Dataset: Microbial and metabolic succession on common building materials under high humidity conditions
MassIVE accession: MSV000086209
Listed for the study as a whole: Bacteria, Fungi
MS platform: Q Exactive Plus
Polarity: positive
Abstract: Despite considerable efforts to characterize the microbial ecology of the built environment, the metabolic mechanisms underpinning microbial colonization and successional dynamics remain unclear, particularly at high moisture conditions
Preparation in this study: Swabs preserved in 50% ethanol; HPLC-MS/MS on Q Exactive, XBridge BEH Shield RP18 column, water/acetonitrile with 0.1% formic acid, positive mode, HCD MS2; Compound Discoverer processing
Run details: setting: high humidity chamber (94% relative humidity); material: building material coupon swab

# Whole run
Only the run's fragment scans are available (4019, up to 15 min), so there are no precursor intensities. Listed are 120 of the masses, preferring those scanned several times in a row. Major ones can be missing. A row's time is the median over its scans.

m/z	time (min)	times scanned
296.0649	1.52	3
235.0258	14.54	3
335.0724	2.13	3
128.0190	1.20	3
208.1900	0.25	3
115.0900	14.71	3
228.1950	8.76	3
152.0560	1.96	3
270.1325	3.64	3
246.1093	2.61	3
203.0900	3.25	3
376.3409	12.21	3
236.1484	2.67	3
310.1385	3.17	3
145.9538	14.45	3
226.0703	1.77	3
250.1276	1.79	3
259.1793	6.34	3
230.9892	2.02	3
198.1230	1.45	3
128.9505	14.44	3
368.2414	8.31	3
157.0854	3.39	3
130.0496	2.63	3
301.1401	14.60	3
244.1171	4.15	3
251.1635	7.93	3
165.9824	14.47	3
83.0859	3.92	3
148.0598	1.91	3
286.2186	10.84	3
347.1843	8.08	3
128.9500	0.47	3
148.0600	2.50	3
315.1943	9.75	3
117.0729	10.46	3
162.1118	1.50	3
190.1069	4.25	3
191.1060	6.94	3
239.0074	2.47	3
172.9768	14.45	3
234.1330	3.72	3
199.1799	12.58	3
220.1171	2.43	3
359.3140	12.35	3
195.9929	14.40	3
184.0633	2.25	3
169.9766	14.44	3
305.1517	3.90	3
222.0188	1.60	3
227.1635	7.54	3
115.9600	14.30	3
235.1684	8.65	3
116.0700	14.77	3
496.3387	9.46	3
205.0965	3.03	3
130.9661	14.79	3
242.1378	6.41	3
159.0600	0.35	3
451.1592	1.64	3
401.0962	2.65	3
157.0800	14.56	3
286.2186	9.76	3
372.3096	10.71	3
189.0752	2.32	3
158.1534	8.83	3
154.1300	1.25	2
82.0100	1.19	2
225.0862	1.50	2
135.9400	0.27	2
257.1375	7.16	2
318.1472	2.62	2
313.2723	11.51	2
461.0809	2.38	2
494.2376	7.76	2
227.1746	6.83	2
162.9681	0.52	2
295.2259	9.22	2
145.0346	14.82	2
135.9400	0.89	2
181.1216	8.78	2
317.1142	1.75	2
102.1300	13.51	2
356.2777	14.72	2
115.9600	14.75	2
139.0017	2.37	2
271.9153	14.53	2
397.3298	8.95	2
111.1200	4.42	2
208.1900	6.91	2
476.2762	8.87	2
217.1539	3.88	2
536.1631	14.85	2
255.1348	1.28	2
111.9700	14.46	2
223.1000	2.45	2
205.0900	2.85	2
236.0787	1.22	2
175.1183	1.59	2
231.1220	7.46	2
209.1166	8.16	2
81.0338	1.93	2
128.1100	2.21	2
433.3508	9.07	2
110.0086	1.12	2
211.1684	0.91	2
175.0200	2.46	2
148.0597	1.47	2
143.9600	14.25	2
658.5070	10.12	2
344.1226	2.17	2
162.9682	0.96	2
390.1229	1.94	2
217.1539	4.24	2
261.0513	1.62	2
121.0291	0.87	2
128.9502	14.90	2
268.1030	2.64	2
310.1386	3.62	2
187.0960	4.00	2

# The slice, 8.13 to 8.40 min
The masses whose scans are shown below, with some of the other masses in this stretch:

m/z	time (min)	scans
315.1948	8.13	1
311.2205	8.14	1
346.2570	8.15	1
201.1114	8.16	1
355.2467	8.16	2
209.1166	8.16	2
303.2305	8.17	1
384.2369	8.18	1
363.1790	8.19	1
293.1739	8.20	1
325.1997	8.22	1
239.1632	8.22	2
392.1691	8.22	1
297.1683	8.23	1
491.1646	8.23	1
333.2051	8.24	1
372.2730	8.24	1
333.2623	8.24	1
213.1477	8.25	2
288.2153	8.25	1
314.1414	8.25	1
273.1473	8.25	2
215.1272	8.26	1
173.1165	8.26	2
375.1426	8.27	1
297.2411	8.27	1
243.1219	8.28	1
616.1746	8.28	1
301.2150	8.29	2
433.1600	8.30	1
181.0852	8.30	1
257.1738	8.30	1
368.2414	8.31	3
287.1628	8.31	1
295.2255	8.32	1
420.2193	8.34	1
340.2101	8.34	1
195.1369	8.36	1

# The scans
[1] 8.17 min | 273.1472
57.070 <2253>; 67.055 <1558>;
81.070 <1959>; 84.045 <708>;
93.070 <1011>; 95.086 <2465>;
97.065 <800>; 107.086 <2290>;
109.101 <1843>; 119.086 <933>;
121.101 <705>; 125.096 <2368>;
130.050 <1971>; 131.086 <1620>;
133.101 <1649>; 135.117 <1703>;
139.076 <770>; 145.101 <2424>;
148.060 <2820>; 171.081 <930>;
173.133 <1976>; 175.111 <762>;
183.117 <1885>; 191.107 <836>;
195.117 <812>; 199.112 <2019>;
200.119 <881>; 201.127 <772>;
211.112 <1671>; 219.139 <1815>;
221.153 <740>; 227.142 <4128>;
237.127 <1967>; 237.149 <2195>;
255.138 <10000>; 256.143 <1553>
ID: Ion formula C17H21O3+; adduct and structure open. Estimated probability 1.00.
Fragment ions: 255.138 C17H19O2+ (loss of H2O); 237.127 C17H17O+ (loss of 2 H2O); 227.142 C16H19O+ (loss of CH2O2); 219.139 C14H19O2+ (loss of C3H2O); 211.112 C15H15O+ (loss of C2H6O2); 201.127 C14H17O+ (loss of C3H4O2); 199.112 C14H15O+ (loss of C3H6O2); 195.117 C15H15+ (loss of C2H6O3); 191.107 C12H15O2+ (loss of C5H6O); 183.117 C14H15+ (loss of C3H6O3); 175.111 C12H15O+ (loss of C5H6O2); 173.133 C13H17+; 145.101 C11H13+; 139.076 C8H11O2+; 135.117 C10H15+; 133.101 C10H13+; 131.086 C10H11+; 125.096 C8H13O+; 121.101 C9H13+; 119.086 C9H11+; 109.101 C8H13+; 107.086 C8H11+; 97.065 C6H9O+; 95.086 C7H11+; 93.070 C7H9+; 81.070 C6H9+; 67.055 C5H7+; 57.070 C4H9+

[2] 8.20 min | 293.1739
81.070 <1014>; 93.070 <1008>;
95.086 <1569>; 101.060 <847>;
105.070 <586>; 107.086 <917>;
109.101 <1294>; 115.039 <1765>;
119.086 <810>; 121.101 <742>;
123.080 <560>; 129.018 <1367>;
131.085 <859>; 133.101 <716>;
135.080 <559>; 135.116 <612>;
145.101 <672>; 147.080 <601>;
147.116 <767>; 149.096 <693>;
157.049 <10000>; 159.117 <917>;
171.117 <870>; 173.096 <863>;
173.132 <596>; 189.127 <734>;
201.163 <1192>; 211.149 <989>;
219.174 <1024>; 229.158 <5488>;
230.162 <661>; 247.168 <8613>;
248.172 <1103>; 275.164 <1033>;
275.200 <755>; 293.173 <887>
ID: Likely formula C17H24O4 ([M+H]+, ion C17H25O4+). Estimated probability 0.87.
Chance of each structure for C17H24O4 [M+H]+: Aquilarabietic acid K, CC1(C(=O)O)CCCC2(C)C3CCC(=O)CC3C(=O)CC12, p=0.21; CC1(C(=O)O)CCCC2(C)C1CCC13OC1C(=O)CCC23, p=0.04; not listed, p=0.75
Fragment ions: 293.173 C17H25O4+ precursor; 275.164 C17H23O3+ (loss of H2O); 247.168 C16H23O2+ (loss of CH2O2); 229.158 C16H21O+ (loss of CH2O2 + H2O); 219.174 C15H23O+ (loss of C2H2O3); 211.149 C16H19+; 201.163 C15H21+ (loss of C2H4O4); 189.127 C13H17O+; 173.132 C13H17+; 173.096 C12H13O+; 171.117 C13H15+; 159.117 C12H15+; 157.049 C7H9O4+; 149.096 C10H13O+; 147.116 C11H15+; 147.080 C10H11O+; 145.101 C11H13+; 135.116 C10H15+; 135.080 C9H11O+; 133.101 C10H13+; 131.085 C10H11+; 129.018 C5H5O4+; 123.080 C8H11O+; 121.101 C9H13+; 119.086 C9H11+; 115.039 C5H7O3+; 109.101 C8H13+; 107.086 C8H11+; 105.070 C8H9+; 101.060 C5H9O2+; 95.086 C7H11+; 93.070 C7H9+; 81.070 C6H9+

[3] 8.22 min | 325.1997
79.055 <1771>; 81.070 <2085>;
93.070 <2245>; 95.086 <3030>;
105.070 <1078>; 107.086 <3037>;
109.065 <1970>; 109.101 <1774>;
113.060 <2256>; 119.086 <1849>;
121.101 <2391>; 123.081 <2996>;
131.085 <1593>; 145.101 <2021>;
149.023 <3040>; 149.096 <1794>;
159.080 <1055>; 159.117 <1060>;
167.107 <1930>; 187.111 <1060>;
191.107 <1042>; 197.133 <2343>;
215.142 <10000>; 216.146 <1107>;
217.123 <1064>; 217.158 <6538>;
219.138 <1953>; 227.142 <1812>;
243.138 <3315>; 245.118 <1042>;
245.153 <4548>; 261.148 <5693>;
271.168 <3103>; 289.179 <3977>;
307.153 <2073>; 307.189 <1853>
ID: Ion formula C18H29O5+; adduct and structure open. Estimated probability 0.95.
Fragment ions: 307.189 C18H27O4+ (loss of H2O); 289.179 C18H25O3+ (loss of 2 H2O); 271.168 C18H23O2+ (loss of 3 H2O); 261.148 C16H21O3+; 245.153 C16H21O2+; 245.118 C15H17O3+; 243.138 C16H19O2+; 227.142 C16H19O+; 219.138 C14H19O2+; 217.158 C15H21O+; 215.142 C15H19O+; 197.133 C15H17+; 191.107 C12H15O2+; 167.107 C10H15O2+; 159.117 C12H15+; 159.080 C11H11O+; 149.096 C10H13O+; 149.023 C8H5O3+; 145.101 C11H13+; 131.085 C10H11+; 123.081 C8H11O+; 121.101 C9H13+; 119.086 C9H11+; 113.060 C6H9O2+; 109.101 C8H13+; 109.065 C7H9O+; 107.086 C8H11+; 105.070 C8H9+; 95.086 C7H11+; 93.070 C7H9+; 81.070 C6H9+; 79.055 C6H7+

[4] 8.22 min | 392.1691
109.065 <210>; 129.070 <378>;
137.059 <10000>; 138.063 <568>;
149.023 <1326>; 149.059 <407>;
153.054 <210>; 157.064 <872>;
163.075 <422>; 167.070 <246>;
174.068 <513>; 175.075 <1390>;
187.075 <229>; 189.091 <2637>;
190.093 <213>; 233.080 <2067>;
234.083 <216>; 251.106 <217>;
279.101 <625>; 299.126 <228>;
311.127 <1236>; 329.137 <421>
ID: Formula C20H22O7, ion [M+NH4]+. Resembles Nortrachelogenin (COc1cc(CC2COC(=O)C2(O)Cc2ccc(O)c(OC)c2)ccc1O) but not peak for peak; possibly an isomer.
Fragment ions: 329.137 C19H21O5+ (loss of CH5NO2); 311.127 C19H19O4+; 279.101 C18H15O3+; 251.106 C17H15O2+; 233.080 C13H13O4+; 189.091 C12H13O2+; 187.075 C12H11O2+; 175.075 C11H11O2+; 163.075 C10H11O2+; 157.064 C11H9O+; 149.059 C9H9O2+; 137.059 C8H9O2+; 129.070 C10H9+

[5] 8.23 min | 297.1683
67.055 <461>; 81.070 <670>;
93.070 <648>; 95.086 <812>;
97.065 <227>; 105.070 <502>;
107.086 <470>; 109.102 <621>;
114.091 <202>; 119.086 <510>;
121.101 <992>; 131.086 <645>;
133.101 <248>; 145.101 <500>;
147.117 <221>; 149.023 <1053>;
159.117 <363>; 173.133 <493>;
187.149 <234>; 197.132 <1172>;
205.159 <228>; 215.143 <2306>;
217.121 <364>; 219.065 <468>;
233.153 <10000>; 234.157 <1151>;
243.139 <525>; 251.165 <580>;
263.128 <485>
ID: Likely formula C16H24O5 ([M+H]+, ion C16H25O5+). Estimated probability 0.91.
Fragment ions: 263.128 C15H19O4+; 251.165 C15H23O3+ (loss of CH2O2); 243.139 C16H19O2+ (loss of 3 H2O); 233.153 C15H21O2+ (loss of CH2O2 + H2O); 215.143 C15H19O+; 197.132 C15H17+; 173.133 C13H17+; 149.023 C8H5O3+; 145.101 C11H13+; 131.086 C10H11+; 121.101 C9H13+; 119.086 C9H11+; 109.102 C8H13+; 107.086 C8H11+; 105.070 C8H9+; 95.086 C7H11+; 93.070 C7H9+; 81.070 C6H9+; 67.055 C5H7+

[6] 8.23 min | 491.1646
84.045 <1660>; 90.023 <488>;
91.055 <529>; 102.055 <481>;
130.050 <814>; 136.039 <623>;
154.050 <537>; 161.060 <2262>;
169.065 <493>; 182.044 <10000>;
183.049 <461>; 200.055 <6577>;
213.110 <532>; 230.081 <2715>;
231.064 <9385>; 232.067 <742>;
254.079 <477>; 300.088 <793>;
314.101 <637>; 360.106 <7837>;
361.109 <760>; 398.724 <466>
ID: Small ions: 154.050 C7H8NO3+, 130.050 C5H8NO3+, 91.055 C7H7+, 84.045 C4H6NO+. Commonly read as 84.045 (glutamate or glutamine fragment), though other structures fit.

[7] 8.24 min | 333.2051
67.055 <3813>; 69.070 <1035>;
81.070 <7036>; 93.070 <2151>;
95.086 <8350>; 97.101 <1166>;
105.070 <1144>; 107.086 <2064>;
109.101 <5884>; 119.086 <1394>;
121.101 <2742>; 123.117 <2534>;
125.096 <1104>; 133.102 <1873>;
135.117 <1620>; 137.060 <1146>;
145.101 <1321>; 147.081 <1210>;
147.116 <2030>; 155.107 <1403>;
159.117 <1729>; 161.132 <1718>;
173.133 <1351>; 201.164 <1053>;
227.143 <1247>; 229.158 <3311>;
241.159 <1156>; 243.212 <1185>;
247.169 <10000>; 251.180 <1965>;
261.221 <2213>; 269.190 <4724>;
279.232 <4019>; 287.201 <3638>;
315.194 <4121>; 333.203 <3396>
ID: Ion formula C20H29O4+; adduct and structure open. Estimated probability 1.00.
Fragment ions: 333.203 C20H29O4+ precursor; 315.194 C20H27O3+ (loss of H2O); 287.201 C19H27O2+ (loss of CH2O2); 269.190 C19H25O+ (loss of CH2O2 + H2O); 261.221 C18H29O+ (loss of C2O3); 251.180 C19H23+; 247.169 C16H23O2+ (loss of C4H6O2); 241.159 C17H21O+ (loss of C3H8O3); 229.158 C16H21O+; 227.143 C16H19O+; 201.164 C15H21+; 173.133 C13H17+; 161.132 C12H17+; 159.117 C12H15+; 155.107 C9H15O2+; 147.116 C11H15+; 147.081 C10H11O+; 145.101 C11H13+; 137.060 C8H9O2+; 135.117 C10H15+; 133.102 C10H13+; 125.096 C8H13O+; 123.117 C9H15+; 121.101 C9H13+; 119.086 C9H11+; 109.101 C8H13+; 107.086 C8H11+; 105.070 C8H9+; 97.101 C7H13+; 95.086 C7H11+; 93.070 C7H9+; 81.070 C6H9+; 69.070 C5H9+; 67.055 C5H7+

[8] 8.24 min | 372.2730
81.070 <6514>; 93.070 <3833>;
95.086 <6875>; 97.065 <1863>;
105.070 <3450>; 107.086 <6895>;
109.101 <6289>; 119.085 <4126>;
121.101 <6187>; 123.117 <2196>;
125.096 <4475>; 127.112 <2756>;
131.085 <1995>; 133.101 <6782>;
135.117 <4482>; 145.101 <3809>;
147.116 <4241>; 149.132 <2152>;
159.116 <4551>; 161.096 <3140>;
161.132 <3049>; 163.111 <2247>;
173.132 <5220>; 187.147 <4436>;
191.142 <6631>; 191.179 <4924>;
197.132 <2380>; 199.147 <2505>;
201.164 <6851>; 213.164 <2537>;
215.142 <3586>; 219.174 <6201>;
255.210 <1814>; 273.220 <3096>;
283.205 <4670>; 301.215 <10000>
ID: Likely formula C20H34O5 ([M+NH4]+, ion C20H38NO5+). Estimated probability 0.95.
Fragment ions: 301.215 C20H29O2+; 283.205 C20H27O+; 273.220 C19H29O+; 255.210 C19H27+; 201.164 C15H21+; 199.147 C15H19+; 197.132 C15H17+; 191.179 C14H23+; 191.142 C13H19O+; 187.147 C14H19+; 173.132 C13H17+; 163.111 C11H15O+; 161.132 C12H17+; 161.096 C11H13O+; 159.116 C12H15+; 149.132 C11H17+; 147.116 C11H15+; 145.101 C11H13+; 135.117 C10H15+; 133.101 C10H13+; 131.085 C10H11+; 127.112 C8H15O+; 125.096 C8H13O+; 123.117 C9H15+; 121.101 C9H13+; 119.085 C9H11+; 109.101 C8H13+; 107.086 C8H11+; 105.070 C8H9+; 97.065 C6H9O+; 95.086 C7H11+; 93.070 C7H9+; 81.070 C6H9+

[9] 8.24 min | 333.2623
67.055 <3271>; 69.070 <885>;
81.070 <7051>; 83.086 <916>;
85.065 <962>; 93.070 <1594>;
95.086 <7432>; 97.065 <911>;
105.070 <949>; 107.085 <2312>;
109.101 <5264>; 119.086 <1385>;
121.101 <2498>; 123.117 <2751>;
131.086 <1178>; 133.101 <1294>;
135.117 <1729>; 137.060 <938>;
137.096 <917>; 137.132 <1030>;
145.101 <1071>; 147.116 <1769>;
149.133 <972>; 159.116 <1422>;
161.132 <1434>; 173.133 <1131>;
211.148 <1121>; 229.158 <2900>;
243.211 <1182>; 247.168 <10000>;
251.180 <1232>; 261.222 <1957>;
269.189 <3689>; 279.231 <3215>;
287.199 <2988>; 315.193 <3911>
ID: Likely formula C18H36O5 ([M+H]+, ion C18H37O5+). Estimated probability 0.94.
Fragment ions: 279.231 C18H31O2+ (loss of 3 H2O); 261.222 C18H29O+; 243.211 C18H27+; 173.133 C13H17+; 161.132 C12H17+; 159.116 C12H15+; 149.133 C11H17+; 147.116 C11H15+; 145.101 C11H13+; 137.132 C10H17+; 137.096 C9H13O+; 137.060 C8H9O2+; 135.117 C10H15+; 133.101 C10H13+; 131.086 C10H11+; 123.117 C9H15+; 121.101 C9H13+; 119.086 C9H11+; 109.101 C8H13+; 107.085 C8H11+; 105.070 C8H9+; 97.065 C6H9O+; 95.086 C7H11+; 93.070 C7H9+; 85.065 C5H9O+; 83.086 C6H11+; 81.070 C6H9+; 69.070 C5H9+; 67.055 C5H7+

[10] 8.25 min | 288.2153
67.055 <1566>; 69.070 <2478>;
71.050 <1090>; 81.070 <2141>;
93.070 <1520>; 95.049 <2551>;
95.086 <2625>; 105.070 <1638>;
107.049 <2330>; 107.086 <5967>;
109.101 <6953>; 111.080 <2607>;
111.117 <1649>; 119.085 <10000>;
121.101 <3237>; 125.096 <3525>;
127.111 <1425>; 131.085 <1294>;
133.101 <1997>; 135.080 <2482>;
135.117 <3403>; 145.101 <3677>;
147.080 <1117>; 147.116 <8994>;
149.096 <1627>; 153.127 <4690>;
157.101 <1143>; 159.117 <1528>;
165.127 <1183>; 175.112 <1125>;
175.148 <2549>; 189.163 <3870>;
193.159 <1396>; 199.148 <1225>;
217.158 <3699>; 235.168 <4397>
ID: Likely formula C15H26O4 ([M+NH4]+, ion C15H30NO4+). Estimated probability 0.99.
Fragment ions: 235.168 C15H23O2+ (loss of 2 H2O + NH3); 217.158 C15H21O+; 199.148 C15H19+; 193.159 C13H21O+; 189.163 C14H21+; 175.148 C13H19+; 175.112 C12H15O+; 159.117 C12H15+; 157.101 C12H13+; 153.127 C10H17O+; 149.096 C10H13O+; 147.116 C11H15+; 147.080 C10H11O+; 145.101 C11H13+; 135.117 C10H15+; 135.080 C9H11O+; 133.101 C10H13+; 131.085 C10H11+; 127.111 C8H15O+; 125.096 C8H13O+; 121.101 C9H13+; 119.085 C9H11+; 111.117 C8H15+; 111.080 C7H11O+; 109.101 C8H13+; 107.086 C8H11+; 107.049 C7H7O+; 105.070 C8H9+; 95.086 C7H11+; 95.049 C6H7O+; 93.070 C7H9+; 81.070 C6H9+; 71.050 C4H7O+; 69.070 C5H9+; 67.055 C5H7+

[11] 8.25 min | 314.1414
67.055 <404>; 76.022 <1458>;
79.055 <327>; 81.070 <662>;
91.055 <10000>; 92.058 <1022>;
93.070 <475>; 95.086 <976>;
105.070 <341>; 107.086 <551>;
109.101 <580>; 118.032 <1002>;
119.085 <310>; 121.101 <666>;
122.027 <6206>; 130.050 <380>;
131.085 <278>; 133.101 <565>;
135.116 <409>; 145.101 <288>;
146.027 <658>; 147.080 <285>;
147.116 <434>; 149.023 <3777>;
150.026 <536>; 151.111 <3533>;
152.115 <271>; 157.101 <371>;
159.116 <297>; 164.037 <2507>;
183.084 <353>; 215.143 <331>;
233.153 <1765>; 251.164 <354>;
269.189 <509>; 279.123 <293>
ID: Ranked ion formulas (unconfirmed): C15H24NO4S+ 0.80. Top candidate: [M+H]+ of C15H23NO4S. If C15H24NO4S+: assigned ions: 233.153 C15H21O2+, 164.037 C5H10NO3S+, 151.111 C10H15O+, 149.023 C8H5O3+, 147.116 C11H15+, 146.027 C5H8NO2S+, 135.116 C10H15+, 133.101 C10H13+, 122.027 C3H8NO2S+, 121.101 C9H13+, 118.032 C4H8NOS+, 109.101 C8H13+, 107.086 C8H11+, 95.086 C7H11+, 93.070 C7H9+, 91.055 C7H7+, 81.070 C6H9+, 76.022 C2H6NS+, 67.055 C5H7+. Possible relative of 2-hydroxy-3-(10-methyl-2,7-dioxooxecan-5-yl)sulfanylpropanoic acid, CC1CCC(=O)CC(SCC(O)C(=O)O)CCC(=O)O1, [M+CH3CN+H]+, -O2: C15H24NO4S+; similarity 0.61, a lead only.

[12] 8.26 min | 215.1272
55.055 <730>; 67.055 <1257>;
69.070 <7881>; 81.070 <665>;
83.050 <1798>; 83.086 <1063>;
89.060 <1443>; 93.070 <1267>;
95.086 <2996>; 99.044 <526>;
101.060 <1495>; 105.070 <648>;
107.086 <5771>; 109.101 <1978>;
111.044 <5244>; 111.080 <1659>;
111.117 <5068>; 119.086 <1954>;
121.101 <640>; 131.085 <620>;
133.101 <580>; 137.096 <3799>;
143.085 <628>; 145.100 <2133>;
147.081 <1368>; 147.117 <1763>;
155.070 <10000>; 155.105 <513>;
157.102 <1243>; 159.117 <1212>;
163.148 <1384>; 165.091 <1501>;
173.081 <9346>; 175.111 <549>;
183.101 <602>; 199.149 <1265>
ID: Likely formula C11H18O4 ([M+H]+, ion C11H19O4+). Estimated probability 0.77.
Fragment ions: 183.101 C10H15O3+ (loss of CH4O); 173.081 C8H13O4+ (loss of C3H6); 165.091 C10H13O2+; 155.070 C8H11O3+ (loss of C3H8O); 147.081 C10H11O+; 143.085 C11H11+; 137.096 C9H13O+ (loss of C2H6O3); 133.101 C10H13+; 131.085 C10H11+; 121.101 C9H13+ (loss of C2H6O4); 119.086 C9H11+; 111.117 C8H15+; 111.080 C7H11O+; 111.044 C6H7O2+; 109.101 C8H13+; 107.086 C8H11+; 105.070 C8H9+; 101.060 C5H9O2+; 99.044 C5H7O2+; 95.086 C7H11+; 93.070 C7H9+; 89.060 C4H9O2+; 83.086 C6H11+; 83.050 C5H7O+; 81.070 C6H9+; 69.070 C5H9+; 67.055 C5H7+; 55.055 C4H7+

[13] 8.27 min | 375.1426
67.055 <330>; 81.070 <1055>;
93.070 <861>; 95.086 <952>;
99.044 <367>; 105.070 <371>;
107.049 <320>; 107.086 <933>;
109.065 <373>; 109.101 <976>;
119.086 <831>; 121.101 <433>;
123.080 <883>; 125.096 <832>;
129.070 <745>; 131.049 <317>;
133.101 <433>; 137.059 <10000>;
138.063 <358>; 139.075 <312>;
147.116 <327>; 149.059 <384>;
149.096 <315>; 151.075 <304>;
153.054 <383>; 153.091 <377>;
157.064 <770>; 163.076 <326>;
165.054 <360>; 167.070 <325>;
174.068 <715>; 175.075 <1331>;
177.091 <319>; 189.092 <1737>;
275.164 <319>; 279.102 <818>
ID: Appears at about the same time as scan 4, and the two masses fit one molecule, C20H22O7, as [M+NH4]+ there and [M+H]+ here. [M+H]+ of C20H22O7, probably Nortrachelogenin, COc1cc(CC2COC(=O)C2(O)Cc2ccc(O)c(OC)c2)ccc1O. Estimated probability 0.78.
Chance of each structure for C20H22O7 [M+H]+: Nortrachelogenin, COc1cc(CC2COC(=O)C2(O)Cc2ccc(O)c(OC)c2)ccc1O, p=0.78; COc1cc(CC2(O)CC(c3ccc(O)c(OC)c3)COC2=O)ccc1O, p=0.04; not listed, p=0.18
Fragment ions: 279.102 C18H15O3+; 189.092 C12H13O2+; 175.075 C11H11O2+; 157.064 C11H9O+; 137.059 C8H9O2+ from *Cc1ccc(O)c(OC)c1; 133.101 C10H13+; 129.070 C10H9+; 125.096 C8H13O+; 123.080 C8H11O+; 121.101 C9H13+; 119.086 C9H11+; 109.101 C8H13+; 107.086 C8H11+; 95.086 C7H11+; 93.070 C7H9+; 81.070 C6H9+

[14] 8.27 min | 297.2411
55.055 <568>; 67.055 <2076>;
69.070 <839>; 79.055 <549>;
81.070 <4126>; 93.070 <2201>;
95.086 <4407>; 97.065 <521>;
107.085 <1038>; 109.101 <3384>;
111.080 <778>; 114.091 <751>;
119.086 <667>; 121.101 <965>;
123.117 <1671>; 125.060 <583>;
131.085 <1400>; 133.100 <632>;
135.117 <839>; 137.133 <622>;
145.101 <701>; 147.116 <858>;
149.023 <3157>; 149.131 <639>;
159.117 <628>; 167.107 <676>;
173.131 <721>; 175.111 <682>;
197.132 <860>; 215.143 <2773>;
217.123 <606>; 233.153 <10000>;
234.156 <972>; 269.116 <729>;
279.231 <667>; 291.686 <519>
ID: Ion formula C18H33O3+; adduct and structure open. Estimated probability 1.00.
Fragment ions: 279.231 C18H31O2+ (loss of H2O); 167.107 C10H15O2+; 159.117 C12H15+; 147.116 C11H15+; 145.101 C11H13+; 137.133 C10H17+; 135.117 C10H15+; 133.100 C10H13+; 131.085 C10H11+; 125.060 C7H9O2+; 123.117 C9H15+; 121.101 C9H13+; 119.086 C9H11+; 111.080 C7H11O+; 109.101 C8H13+; 107.085 C8H11+; 97.065 C6H9O+; 95.086 C7H11+; 93.070 C7H9+; 81.070 C6H9+; 79.055 C6H7+; 69.070 C5H9+; 67.055 C5H7+; 55.055 C4H7+

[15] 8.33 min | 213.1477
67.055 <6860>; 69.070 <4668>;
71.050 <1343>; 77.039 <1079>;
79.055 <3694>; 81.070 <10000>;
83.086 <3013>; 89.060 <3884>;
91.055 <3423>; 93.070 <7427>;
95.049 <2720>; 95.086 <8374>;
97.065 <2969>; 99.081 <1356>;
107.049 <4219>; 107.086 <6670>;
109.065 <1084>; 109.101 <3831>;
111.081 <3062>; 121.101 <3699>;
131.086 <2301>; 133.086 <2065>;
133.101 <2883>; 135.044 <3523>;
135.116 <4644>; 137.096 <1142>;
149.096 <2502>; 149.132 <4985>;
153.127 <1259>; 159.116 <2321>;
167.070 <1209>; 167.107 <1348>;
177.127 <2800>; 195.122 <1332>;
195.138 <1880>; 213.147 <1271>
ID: Ion formula C12H21O3+; adduct and structure open. Estimated probability 1.00.
Fragment ions: 213.147 C12H21O3+ precursor; 195.138 C12H19O2+ (loss of H2O); 177.127 C12H17O+ (loss of 2 H2O); 167.107 C10H15O2+ (loss of C2H6O); 159.116 C12H15+ (loss of 3 H2O); 153.127 C10H17O+ (loss of C2H4O2); 149.132 C11H17+ (loss of CH2O2 + H2O); 149.096 C10H13O+; 137.096 C9H13O+ (loss of C3H8O2); 135.116 C10H15+ (loss of C2H6O3); 133.101 C10H13+; 131.086 C10H11+; 121.101 C9H13+ (loss of C3H8O3); 111.081 C7H11O+; 109.101 C8H13+; 109.065 C7H9O+; 107.086 C8H11+; 107.049 C7H7O+; 99.081 C6H11O+; 97.065 C6H9O+; 95.086 C7H11+; 95.049 C6H7O+; 93.070 C7H9+; 91.055 C7H7+; 83.086 C6H11+; 81.070 C6H9+; 79.055 C6H7+; 77.039 C6H5+; 71.050 C4H7O+; 69.070 C5H9+; 67.055 C5H7+

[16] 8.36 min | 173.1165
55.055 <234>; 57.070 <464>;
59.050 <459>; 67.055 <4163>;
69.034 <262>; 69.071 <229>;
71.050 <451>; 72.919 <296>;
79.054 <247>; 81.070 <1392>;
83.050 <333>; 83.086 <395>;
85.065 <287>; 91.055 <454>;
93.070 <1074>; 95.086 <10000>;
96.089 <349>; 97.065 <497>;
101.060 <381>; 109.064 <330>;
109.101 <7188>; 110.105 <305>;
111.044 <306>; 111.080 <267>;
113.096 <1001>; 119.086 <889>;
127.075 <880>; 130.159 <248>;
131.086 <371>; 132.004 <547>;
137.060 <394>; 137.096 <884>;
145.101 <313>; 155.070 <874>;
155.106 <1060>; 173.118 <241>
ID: Ion formula C9H17O3+; adduct and structure open. Estimated probability 1.00.
Fragment ions: 173.118 C9H17O3+ precursor; 155.106 C9H15O2+ (loss of H2O); 137.096 C9H13O+ (loss of 2 H2O); 127.075 C7H11O2+ (loss of C2H6O); 119.086 C9H11+ (loss of 3 H2O); 113.096 C7H13O+ (loss of C2H4O2); 109.101 C8H13+ (loss of CH2O2 + H2O); 97.065 C6H9O+ (loss of C3H8O2); 95.086 C7H11+ (loss of C2H6O3); 93.070 C7H9+; 91.055 C7H7+; 81.070 C6H9+ (loss of C3H8O3); 71.050 C4H7O+; 67.055 C5H7+; 59.050 C3H7O+; 57.070 C4H9+

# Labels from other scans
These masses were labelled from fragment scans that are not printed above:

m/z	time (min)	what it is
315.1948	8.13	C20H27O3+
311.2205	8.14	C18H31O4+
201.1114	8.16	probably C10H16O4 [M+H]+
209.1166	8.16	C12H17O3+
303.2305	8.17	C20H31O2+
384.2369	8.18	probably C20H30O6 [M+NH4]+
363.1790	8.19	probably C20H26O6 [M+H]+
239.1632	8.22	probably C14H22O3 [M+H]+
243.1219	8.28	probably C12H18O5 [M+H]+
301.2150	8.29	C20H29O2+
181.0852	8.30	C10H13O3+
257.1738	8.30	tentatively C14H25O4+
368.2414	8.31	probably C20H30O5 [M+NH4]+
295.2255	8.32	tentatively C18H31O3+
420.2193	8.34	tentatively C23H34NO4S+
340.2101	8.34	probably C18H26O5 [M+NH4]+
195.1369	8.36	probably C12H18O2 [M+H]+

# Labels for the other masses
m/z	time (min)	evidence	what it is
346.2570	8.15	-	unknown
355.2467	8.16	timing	probably [M+H]+ of the molecule that gives 372.2730 (C20H34O5)
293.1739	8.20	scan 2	probably C17H24O4 [M+H]+
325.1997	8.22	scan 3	C18H29O5+
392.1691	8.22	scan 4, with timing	probably [M+NH4]+ of the molecule that gives 375.1426 (likely Nortrachelogenin)
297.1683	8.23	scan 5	probably C16H24O5 [M+H]+
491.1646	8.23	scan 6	unknown
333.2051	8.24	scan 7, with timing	probably [M+H-H2O]+ of the molecule that gives 368.2414 (C20H30O5)
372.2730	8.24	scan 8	probably C20H34O5 [M+NH4]+
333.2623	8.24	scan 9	probably C18H36O5 [M+H]+
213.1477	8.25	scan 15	C12H21O3+
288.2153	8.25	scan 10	probably C15H26O4 [M+NH4]+
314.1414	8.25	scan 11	unknown
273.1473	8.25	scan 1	C17H21O3+
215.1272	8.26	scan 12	probably C11H18O4 [M+H]+
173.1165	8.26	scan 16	C9H17O3+
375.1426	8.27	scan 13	likely Nortrachelogenin, C20H22O7 [M+H]+
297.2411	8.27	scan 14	C18H33O3+
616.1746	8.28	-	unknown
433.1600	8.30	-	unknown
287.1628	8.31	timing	probably [M+H-2H2O]+ of the molecule that gives 340.2101 (C18H26O5)

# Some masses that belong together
- At 8.24 min, 2 masses probably come from one molecule, C20H34O5: 372.2730 [M+NH4]+ and 355.2467 [M+H]+.
- At 8.27 min, 2 masses probably come from one molecule, likely Nortrachelogenin (C20H22O7): 375.1426 [M+H]+ and 392.1691 [M+NH4]+.
- At 8.31 min, 2 masses probably come from one molecule, C20H30O5: 368.2414 [M+NH4]+ and 333.2051 [M+H-H2O]+.
- At 8.34 min, 2 masses probably come from one molecule, C18H26O5: 340.2101 [M+NH4]+ and 287.1628 [M+H-2H2O]+.